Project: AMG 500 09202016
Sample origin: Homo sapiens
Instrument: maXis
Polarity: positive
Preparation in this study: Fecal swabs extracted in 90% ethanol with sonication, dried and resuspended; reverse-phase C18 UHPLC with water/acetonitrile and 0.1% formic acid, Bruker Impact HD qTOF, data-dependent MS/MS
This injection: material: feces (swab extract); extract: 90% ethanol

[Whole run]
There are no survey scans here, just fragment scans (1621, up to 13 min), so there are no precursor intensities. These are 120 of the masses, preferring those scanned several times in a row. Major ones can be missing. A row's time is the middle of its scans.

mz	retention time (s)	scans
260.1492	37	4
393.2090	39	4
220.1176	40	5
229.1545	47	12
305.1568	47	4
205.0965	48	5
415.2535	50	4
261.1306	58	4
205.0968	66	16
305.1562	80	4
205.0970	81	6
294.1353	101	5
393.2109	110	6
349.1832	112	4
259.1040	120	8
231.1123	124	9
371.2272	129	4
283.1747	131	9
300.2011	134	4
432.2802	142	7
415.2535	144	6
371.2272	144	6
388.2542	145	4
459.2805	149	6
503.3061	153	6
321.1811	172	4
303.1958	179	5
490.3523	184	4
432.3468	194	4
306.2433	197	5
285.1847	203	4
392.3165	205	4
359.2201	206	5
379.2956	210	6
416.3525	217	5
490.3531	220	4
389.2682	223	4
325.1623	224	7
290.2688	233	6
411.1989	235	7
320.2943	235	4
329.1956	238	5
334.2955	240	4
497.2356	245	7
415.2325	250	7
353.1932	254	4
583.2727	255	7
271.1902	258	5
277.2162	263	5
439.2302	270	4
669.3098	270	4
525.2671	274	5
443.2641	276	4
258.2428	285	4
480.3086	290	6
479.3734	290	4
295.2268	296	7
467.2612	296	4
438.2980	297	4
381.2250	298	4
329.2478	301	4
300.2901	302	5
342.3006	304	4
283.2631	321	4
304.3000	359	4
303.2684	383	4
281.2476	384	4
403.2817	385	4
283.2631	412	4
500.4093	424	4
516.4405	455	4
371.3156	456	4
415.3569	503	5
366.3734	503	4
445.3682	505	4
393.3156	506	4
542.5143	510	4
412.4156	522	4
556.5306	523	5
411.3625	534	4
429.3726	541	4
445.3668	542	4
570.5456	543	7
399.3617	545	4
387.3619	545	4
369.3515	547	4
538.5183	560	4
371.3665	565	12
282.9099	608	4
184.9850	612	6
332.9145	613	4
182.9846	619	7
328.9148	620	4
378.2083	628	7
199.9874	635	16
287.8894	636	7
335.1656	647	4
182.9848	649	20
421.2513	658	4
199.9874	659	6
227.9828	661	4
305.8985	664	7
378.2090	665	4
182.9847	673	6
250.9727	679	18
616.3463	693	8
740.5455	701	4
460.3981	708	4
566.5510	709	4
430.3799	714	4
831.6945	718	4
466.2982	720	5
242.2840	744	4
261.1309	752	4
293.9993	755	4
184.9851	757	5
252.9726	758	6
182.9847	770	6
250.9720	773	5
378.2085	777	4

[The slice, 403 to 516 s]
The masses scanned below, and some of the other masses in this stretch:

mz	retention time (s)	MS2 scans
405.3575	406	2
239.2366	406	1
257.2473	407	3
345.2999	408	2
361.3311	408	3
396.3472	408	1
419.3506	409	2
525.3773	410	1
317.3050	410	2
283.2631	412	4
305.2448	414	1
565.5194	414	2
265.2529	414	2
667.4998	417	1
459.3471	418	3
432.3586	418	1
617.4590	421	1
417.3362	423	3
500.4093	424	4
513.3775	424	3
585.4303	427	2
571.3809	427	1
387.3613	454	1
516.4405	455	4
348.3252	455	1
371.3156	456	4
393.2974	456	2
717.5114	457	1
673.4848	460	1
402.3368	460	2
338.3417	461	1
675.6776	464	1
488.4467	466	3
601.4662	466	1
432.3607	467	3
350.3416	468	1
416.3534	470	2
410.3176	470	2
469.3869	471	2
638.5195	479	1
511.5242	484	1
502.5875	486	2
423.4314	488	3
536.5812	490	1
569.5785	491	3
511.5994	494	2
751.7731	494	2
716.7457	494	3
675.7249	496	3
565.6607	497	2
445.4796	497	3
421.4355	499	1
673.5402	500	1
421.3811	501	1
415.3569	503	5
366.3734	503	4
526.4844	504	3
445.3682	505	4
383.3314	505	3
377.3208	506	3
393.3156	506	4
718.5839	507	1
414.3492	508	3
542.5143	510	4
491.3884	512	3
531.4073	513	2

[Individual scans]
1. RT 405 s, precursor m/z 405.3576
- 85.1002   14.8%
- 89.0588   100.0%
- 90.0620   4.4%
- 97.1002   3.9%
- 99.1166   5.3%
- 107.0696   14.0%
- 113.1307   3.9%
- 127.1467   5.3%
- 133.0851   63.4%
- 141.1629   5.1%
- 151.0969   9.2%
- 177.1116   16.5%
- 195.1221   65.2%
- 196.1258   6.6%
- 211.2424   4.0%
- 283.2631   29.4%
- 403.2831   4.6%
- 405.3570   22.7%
Tentatively 2-[2-[2-(2-pentadecoxyethoxy)ethoxy]ethoxy]ethanol, CCCCCCCCCCCCCCCOCCOCCOCCOCCO or a related isomer (C23H48O5, [M+H]+).
Fragment ions:
- 405.3570: precursor
- 195.1221: C8H19O5+
- 141.1629: C10H21+
- 127.1467: C9H19+
- 107.0696: C4H11O3+
- 99.1166: C7H15+
- 85.1002: C6H13+

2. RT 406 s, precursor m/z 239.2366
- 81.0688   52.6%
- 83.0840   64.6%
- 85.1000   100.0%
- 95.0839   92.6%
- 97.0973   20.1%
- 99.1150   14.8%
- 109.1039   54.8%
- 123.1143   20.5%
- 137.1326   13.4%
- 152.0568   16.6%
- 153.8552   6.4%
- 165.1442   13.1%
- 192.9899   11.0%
The ion is C16H31O+. A better scan would help confirm this. Much of the strong signal is not assigned to this ion.

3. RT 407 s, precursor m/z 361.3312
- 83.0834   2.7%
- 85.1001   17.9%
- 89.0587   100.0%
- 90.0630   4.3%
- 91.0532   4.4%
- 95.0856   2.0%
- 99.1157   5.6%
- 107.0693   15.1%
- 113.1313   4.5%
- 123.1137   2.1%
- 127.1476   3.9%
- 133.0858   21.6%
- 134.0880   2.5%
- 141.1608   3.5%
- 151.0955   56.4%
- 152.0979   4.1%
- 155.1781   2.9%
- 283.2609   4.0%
Likely 2-[2-(2-pentadecoxyethoxy)ethoxy]ethanol, CCCCCCCCCCCCCCCOCCOCCOCCO or a close isomer (C21H44O4, [M+H]+). Class: Organooxygen compounds.
Fragment ions:
- 151.0955: C6H15O4+
- 113.1313: C8H17+
- 107.0693: C4H11O3+
- 99.1157: C7H15+
- 91.0532: C7H7+
- 85.1001: C6H13+

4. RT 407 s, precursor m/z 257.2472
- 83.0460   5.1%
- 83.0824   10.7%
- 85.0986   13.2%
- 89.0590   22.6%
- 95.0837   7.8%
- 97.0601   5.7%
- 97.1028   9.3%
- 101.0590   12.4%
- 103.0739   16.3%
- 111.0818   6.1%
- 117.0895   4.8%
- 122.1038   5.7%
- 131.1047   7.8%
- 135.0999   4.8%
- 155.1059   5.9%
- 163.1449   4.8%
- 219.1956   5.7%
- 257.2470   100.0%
Ion C16H33O2+, likely [M+H]+ of C16H32O2; structure open.

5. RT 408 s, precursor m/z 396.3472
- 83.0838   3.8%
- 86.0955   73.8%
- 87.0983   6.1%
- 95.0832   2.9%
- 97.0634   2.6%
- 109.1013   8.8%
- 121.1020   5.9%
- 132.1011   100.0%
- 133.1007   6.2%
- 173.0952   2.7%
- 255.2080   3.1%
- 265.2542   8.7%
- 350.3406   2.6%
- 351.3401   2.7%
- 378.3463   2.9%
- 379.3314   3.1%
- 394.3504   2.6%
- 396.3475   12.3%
[M+H]+ of FA 18:1 amide of leucine, C24H45NO3; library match, given at the level the spectrum supports. (N-acyl amide).
Fragment ions:
- 396.3475: precursor
- 350.3406: C23H44NO+ loss of CH2O2
- 133.1007: C10H13+
- 132.1011: C6H14NO2+
- 109.1013: C8H13+
- 97.0634: C6H9O+
- 86.0955: C5H12N+

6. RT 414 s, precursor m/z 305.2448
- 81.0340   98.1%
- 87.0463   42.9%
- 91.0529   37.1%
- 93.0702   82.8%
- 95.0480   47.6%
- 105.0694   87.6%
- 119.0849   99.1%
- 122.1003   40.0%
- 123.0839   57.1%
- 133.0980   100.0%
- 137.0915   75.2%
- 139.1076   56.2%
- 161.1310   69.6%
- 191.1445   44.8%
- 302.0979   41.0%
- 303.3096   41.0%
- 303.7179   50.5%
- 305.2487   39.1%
A weak lead: FA 18:1, C18H34O2, [M+Na]+.

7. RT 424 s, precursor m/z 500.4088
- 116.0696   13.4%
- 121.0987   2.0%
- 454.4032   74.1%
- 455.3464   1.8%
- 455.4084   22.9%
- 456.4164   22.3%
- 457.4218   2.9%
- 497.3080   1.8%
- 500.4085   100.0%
Precursor loses CO2 to 456.4164. Formula candidates: C32H54NO3+ 0.94. The first would be C32H53NO3 as [M+H]+. Assuming C32H54NO3+: assigned product ions: 456.4164 C31H54NO+, 454.4032 C31H52NO+, 116.0696 C5H10NO2+. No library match.

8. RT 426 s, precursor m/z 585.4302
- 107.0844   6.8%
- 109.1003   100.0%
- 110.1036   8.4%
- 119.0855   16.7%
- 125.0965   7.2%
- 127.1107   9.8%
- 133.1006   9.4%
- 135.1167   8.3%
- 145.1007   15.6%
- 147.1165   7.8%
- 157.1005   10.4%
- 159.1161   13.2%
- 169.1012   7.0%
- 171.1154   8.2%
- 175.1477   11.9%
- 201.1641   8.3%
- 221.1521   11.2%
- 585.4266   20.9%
Tentative: Antheraxanthin (C40H56O3, [M+H]+), C1(C)=C(C=CC(C)=CC=CC(C)=CC=CC=C(C)C=CC=C(C)C=CC23OC2(C)CC(O)CC3(C)C)C(C)(C)CC(O)C1, or a close isomer.
Fragment ions:
- 585.4266: precursor
- 221.1521: C14H21O2+
- 175.1477: C13H19+
- 171.1154: C13H15+
- 159.1161: C12H15+
- 157.1005: C12H13+
- 147.1165: C11H15+
- 145.1007: C11H13+
- 135.1167: C10H15+
- 133.1006: C10H13+
- 119.0855: C9H11+
- 109.1003: C8H13+
- 107.0844: C8H11+

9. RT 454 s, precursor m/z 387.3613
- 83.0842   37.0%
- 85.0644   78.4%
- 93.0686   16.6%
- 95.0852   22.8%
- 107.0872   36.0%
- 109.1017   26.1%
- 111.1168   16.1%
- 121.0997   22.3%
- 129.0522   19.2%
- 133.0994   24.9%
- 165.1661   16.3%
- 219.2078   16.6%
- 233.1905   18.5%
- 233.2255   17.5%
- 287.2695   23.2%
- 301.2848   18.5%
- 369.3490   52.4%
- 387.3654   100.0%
Precursor loses H2O to 369.3490. By mass alone: 121.0997 C9H13+, 111.1168 C8H15+, 95.0852 C7H11+, 93.0686 C7H9+, 85.0644 C5H9O+. No confident formula. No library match.

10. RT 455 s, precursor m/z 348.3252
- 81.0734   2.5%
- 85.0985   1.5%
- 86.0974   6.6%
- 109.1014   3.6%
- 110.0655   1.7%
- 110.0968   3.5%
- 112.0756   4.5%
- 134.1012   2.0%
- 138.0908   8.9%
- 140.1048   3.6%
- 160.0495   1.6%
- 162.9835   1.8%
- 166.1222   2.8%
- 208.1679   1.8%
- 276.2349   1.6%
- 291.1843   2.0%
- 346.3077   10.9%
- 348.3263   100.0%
By mass alone: 166.1222 C10H16NO+, 138.0908 C8H12NO+, 112.0756 C6H10NO+. No confident formula. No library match.

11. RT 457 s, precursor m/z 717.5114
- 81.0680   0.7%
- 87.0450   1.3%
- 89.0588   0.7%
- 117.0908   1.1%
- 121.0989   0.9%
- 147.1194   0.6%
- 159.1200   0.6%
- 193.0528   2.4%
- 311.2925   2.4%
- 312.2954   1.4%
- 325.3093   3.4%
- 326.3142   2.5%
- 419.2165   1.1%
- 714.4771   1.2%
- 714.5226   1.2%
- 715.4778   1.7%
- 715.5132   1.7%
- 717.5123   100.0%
By mass alone: 117.0908 C6H13O2+, 89.0588 C4H9O2+. No confident formula. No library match.

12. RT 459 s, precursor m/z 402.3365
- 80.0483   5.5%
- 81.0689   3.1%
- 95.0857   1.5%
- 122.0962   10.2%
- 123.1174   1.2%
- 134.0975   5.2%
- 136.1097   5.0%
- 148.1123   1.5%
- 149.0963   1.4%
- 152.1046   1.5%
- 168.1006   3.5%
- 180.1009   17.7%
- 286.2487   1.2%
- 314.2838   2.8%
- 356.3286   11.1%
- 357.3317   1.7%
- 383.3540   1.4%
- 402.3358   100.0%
Ion C26H44NO2+, likely [M+H]+ of C26H43NO2; structure open.
Fragment ions:
- 402.3358: precursor
- 356.3286: C25H42N+ loss of CH2O2
- 180.1009: C10H14NO2+
- 168.1006: C9H14NO2+
- 122.0962: C8H12N+
- 95.0857: C7H11+
- 81.0689: C6H9+
- 80.0483: C5H6N+

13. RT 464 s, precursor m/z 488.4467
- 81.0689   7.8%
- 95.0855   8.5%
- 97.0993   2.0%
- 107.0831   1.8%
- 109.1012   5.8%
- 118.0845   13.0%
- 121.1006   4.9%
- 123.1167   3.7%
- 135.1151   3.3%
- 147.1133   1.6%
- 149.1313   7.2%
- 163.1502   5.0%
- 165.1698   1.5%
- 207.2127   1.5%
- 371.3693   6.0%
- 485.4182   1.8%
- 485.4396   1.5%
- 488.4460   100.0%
The ion is C32H58NO2+. Class: Steroids and steroid derivatives.
Fragment ions:
- 488.4460: precursor
- 149.1313: C11H17+
- 135.1151: C10H15+
- 123.1167: C9H15+
- 121.1006: C9H13+
- 118.0845: C5H12NO2+
- 109.1012: C8H13+
- 95.0855: C7H11+
- 81.0689: C6H9+

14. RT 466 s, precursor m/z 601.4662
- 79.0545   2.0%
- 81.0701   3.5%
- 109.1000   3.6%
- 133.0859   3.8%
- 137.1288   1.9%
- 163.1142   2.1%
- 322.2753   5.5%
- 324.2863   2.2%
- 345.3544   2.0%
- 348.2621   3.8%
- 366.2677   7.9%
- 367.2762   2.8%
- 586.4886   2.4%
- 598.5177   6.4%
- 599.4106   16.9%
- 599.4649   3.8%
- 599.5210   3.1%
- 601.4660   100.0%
By mass alone: 109.1000 C8H13+, 81.0701 C6H9+, 79.0545 C6H7+. No confident formula. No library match.

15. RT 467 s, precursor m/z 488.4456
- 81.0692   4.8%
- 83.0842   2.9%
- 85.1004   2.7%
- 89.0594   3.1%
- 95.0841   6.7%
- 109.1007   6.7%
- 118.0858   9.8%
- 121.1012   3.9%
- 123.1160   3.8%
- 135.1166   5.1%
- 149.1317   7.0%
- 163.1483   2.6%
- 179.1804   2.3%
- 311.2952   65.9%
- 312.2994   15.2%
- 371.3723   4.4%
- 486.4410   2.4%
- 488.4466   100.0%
By mass alone: 149.1317 C11H17+, 135.1166 C10H15+, 123.1160 C9H15+, 118.0858 C5H12NO2+, 109.1007 C8H13+, 81.0692 C6H9+. No confident formula. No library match.

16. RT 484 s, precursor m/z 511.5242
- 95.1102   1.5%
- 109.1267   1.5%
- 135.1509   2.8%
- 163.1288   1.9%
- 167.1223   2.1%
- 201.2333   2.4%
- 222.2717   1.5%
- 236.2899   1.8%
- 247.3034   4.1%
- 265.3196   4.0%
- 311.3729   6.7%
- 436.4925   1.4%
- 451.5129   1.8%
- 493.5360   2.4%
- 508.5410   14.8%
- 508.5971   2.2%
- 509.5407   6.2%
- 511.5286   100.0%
No confident formula. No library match.

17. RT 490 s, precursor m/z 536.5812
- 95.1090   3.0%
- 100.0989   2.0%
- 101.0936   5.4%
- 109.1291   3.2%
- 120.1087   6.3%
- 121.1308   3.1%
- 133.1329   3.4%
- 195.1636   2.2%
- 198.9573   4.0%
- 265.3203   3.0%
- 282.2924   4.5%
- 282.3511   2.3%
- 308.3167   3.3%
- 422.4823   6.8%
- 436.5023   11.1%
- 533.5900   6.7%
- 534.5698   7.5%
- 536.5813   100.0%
By mass alone: 133.1329 C6H17N2O+. No confident formula. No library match.

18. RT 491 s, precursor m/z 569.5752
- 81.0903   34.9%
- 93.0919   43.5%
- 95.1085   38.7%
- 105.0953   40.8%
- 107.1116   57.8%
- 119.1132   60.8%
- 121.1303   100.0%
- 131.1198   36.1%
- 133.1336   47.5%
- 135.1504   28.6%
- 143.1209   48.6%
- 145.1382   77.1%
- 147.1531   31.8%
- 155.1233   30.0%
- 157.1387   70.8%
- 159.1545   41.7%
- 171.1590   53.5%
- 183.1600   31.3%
By mass alone: 171.1590 C8H19N4+. No confident formula. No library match.

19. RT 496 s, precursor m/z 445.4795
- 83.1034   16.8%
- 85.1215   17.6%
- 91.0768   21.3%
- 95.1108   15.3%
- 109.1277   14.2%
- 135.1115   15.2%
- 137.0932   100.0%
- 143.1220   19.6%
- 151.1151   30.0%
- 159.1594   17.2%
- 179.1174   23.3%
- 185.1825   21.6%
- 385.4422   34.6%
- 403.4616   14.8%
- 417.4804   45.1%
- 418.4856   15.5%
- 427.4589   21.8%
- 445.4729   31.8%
By mass alone: 159.1594 C7H19N4+, 135.1115 C5H15N2O2+. No confident formula. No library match.

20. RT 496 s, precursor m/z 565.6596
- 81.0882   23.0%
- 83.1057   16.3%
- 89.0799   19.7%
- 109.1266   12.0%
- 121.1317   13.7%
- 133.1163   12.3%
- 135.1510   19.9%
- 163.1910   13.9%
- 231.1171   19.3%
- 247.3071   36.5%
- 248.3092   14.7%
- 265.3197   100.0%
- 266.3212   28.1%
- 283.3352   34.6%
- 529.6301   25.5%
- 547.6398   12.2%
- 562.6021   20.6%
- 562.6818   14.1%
No confident formula. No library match.

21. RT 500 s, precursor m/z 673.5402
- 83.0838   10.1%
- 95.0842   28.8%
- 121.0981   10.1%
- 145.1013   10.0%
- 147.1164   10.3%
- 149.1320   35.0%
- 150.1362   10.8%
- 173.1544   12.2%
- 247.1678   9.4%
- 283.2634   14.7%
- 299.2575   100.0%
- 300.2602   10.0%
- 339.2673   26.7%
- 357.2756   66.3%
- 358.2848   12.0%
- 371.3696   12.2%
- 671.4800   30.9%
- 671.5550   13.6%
Best ion formula, uncertain: C42H73O6+.
Fragment ions:
- 358.2848: C24H38O2+•
- 357.2756: C24H37O2+
- 339.2673: C24H35O+
- 299.2575: C18H35O3+
- 247.1678: C16H23O2+
- 149.1320: C11H17+
- 147.1164: C11H15+
- 95.0842: C7H11+

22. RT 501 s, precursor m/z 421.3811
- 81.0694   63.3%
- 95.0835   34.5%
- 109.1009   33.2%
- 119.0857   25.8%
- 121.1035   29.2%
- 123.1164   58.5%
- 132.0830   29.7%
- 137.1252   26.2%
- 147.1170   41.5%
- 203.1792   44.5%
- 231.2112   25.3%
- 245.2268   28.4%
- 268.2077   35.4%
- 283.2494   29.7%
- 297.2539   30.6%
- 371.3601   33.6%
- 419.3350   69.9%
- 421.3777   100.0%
By mass alone: 123.1164 C9H15+, 109.1009 C8H13+, 81.0694 C6H9+. No confident formula. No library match.

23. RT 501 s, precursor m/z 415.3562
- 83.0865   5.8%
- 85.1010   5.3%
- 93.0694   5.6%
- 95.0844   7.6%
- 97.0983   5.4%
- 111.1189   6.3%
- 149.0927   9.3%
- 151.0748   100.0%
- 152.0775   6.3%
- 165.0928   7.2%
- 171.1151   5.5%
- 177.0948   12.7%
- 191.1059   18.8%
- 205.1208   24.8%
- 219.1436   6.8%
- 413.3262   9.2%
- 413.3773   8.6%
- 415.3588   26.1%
The ion is C28H47O2+. Class: Prenol lipids.
Structure candidates for C28H46O2 [M+H]+, most likely first:
- dehydro-gamma-tocopherol, Cc1c(O)cc2c(c1C)OC(C)(CCCC(C)CCCC(C)CCCC(C)C)C=C2: 10%
- CC(C)=CCCC(C)CCCC(C)CCCC1(C)CCc2cc(O)c(C)c(C)c2O1: 8%
- CC(=CCCC1(C)CCc2cc(O)c(C)c(C)c2O1)CCCC(C)CCCC(C)C: 8%
- CC(=CCCC(C)CCCC1(C)CCc2c(C)c(O)cc(C)c2O1)CCCC(C)C: 7%
- CC(=CCCC(C)CCCC1(C)CCc2cc(O)c(C)c(C)c2O1)CCCC(C)C: 6%
- something else: 61%
Fragment ions:
- 415.3588: precursor
- 205.1208: C13H17O2+
- 191.1059: C12H15O2+
- 171.1151: C13H15+
- 151.0748: C9H11O2+
- 95.0844: C7H11+
- 93.0694: C7H9+
- 85.1010: C6H13+

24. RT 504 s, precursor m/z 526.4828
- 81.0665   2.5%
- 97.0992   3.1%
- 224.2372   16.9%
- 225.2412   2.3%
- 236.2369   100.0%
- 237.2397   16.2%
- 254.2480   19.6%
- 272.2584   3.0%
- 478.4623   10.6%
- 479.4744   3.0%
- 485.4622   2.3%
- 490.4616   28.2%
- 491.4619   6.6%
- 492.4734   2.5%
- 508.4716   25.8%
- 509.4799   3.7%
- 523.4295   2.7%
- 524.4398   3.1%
The ion is C32H64NO4+. A better scan would help confirm this.

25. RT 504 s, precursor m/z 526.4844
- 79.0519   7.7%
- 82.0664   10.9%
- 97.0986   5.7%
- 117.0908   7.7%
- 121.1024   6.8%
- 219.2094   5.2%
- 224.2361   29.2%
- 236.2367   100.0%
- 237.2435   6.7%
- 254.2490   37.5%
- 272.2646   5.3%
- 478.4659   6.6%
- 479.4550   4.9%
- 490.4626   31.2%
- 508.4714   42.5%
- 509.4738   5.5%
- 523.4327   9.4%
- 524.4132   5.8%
The ion is C32H64NO4+.
Fragment ions:
- 508.4714: C32H62NO3+ loss of H2O
- 236.2367: C16H30N+
- 224.2361: C15H30N+
- 219.2094: C16H27+
- 117.0908: C6H13O2+

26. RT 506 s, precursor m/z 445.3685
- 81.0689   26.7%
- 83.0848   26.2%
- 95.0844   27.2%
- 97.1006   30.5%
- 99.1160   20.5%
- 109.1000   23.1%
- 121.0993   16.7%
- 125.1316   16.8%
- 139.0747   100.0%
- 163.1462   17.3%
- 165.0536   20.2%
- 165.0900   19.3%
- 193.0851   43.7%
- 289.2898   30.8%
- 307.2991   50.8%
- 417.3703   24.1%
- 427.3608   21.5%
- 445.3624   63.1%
The ion is C29H49O3+.
Fragment ions:
- 445.3624: precursor
- 417.3703: C28H49O2+ loss of CO
- 307.2991: C21H39O+
- 193.0851: C11H13O3+
- 165.0900: C10H13O2+
- 165.0536: C9H9O3+
- 163.1462: C12H19+
- 139.0747: C8H11O2+
- 125.1316: C9H17+
- 109.1000: C8H13+
- 99.1160: C7H15+
- 97.1006: C7H13+
- 95.0844: C7H11+
- 83.0848: C6H11+
- 81.0689: C6H9+

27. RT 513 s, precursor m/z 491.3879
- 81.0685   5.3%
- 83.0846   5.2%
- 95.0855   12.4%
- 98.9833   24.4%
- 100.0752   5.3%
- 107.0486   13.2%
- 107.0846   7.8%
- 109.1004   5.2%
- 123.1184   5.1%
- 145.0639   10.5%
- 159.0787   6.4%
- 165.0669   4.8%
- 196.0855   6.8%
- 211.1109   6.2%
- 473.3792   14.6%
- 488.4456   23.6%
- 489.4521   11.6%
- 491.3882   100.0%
By mass alone: 109.1004 C8H13+, 107.0846 C8H11+, 107.0486 C7H7O+, 100.0752 C5H10NO+, 95.0855 C7H11+, 83.0846 C6H11+. No confident formula. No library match.

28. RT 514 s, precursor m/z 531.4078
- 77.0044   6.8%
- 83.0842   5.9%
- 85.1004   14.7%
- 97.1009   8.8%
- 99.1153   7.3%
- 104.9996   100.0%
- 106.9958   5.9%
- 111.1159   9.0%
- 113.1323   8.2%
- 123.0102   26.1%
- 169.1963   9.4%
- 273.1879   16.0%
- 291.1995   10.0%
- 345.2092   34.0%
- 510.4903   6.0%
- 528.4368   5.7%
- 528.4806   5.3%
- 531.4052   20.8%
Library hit: C(CCC)CC(O)CCCCCCOC(=O)CCSCCC(=O)OCCCCCCCCCCCC; C30H58O5S; [M+H]+. The spectrum does not place double bonds or branches.
Fragment ions:
- 531.4052: precursor
- 123.0102: C3H7O3S+
- 113.1323: C8H17+
- 111.1159: C8H15+
- 104.9996: C3H5O2S+
- 99.1153: C7H15+
- 97.1009: C7H13+
- 85.1004: C6H13+
- 83.0842: C6H11+
- 77.0044: C2H5OS+

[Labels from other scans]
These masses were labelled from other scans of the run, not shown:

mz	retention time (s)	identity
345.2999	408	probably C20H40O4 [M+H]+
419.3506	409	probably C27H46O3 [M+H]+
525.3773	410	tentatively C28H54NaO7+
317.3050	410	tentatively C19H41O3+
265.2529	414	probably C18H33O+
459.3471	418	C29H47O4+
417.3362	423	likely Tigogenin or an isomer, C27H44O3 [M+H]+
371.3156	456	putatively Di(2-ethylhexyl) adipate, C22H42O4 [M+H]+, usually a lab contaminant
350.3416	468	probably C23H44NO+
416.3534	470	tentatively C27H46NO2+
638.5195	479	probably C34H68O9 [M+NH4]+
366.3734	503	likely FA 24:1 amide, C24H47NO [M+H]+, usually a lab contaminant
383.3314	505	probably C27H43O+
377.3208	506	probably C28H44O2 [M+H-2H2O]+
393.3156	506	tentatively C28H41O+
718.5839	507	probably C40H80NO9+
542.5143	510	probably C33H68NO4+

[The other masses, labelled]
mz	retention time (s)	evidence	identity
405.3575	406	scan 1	tentatively 2-[2-[2-(2-pentadecoxyethoxy)ethoxy]ethoxy]ethanol or an isomer, C23H48O5 [M+H]+, usually a lab contaminant
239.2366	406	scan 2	probably C16H31O+ (the spectrum may be mixed)
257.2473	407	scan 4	probably C16H32O2 [M+H]+
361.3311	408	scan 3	likely 2-[2-(2-pentadecoxyethoxy)ethoxy]ethanol or an isomer, C21H44O4 [M+H]+, usually a lab contaminant
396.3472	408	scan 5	putatively FA 18:1 amide of leucine, C24H45NO3 [M+H]+
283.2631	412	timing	probably [M+H]+ of the molecule that gives 305.2448 (tentatively FA 18:1)
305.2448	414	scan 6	tentatively FA 18:1, C18H34O2 [M+Na]+
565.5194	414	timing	probably [2M+H]+ of the molecule that gives 305.2448 (tentatively FA 18:1)
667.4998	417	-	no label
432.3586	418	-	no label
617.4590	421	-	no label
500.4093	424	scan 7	no label
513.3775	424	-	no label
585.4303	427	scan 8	tentatively Antheraxanthin or an isomer, C40H56O3 [M+H]+
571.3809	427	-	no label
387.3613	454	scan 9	no label
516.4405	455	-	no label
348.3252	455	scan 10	no label
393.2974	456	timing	probably [M+Na]+ of the molecule that gives 371.3156 (putatively Di(2-ethylhexyl) adipate), usually a lab contaminant
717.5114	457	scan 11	no label
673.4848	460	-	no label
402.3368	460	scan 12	probably C26H43NO2 [M+H]+
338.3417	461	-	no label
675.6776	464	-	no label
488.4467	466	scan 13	C32H58NO2+
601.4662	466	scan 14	no label
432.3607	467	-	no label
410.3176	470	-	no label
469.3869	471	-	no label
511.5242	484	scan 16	no label
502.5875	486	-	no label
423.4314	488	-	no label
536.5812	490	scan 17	no label
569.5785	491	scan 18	no label
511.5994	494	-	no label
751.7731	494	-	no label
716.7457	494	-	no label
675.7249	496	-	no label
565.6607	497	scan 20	no label
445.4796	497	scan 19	no label
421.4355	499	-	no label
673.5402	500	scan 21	tentatively C42H73O6+
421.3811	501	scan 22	no label
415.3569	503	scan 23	C28H47O2+
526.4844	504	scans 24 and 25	probably C32H64NO4+
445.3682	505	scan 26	C29H49O3+
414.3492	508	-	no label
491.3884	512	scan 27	no label
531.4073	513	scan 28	putatively CCCCCCCCCCCCOC(=O)CCSCCC(=O)OCCCCCCC(O)CCCCC or an isomer, C30H58O5S [M+H]+, usually a lab contaminant

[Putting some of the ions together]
- At 414 s, 3 masses probably come from one molecule, tentatively FA 18:1 (C18H34O2): 305.2448 [M+Na]+, 283.2631 [M+H]+ and 565.5194 [2M+H]+.
- At 456 s, 2 masses probably come from one molecule, putatively Di(2-ethylhexyl) adipate (C22H42O4), usually a lab contaminant: 371.3156 [M+H]+ and 393.2974 [M+Na]+.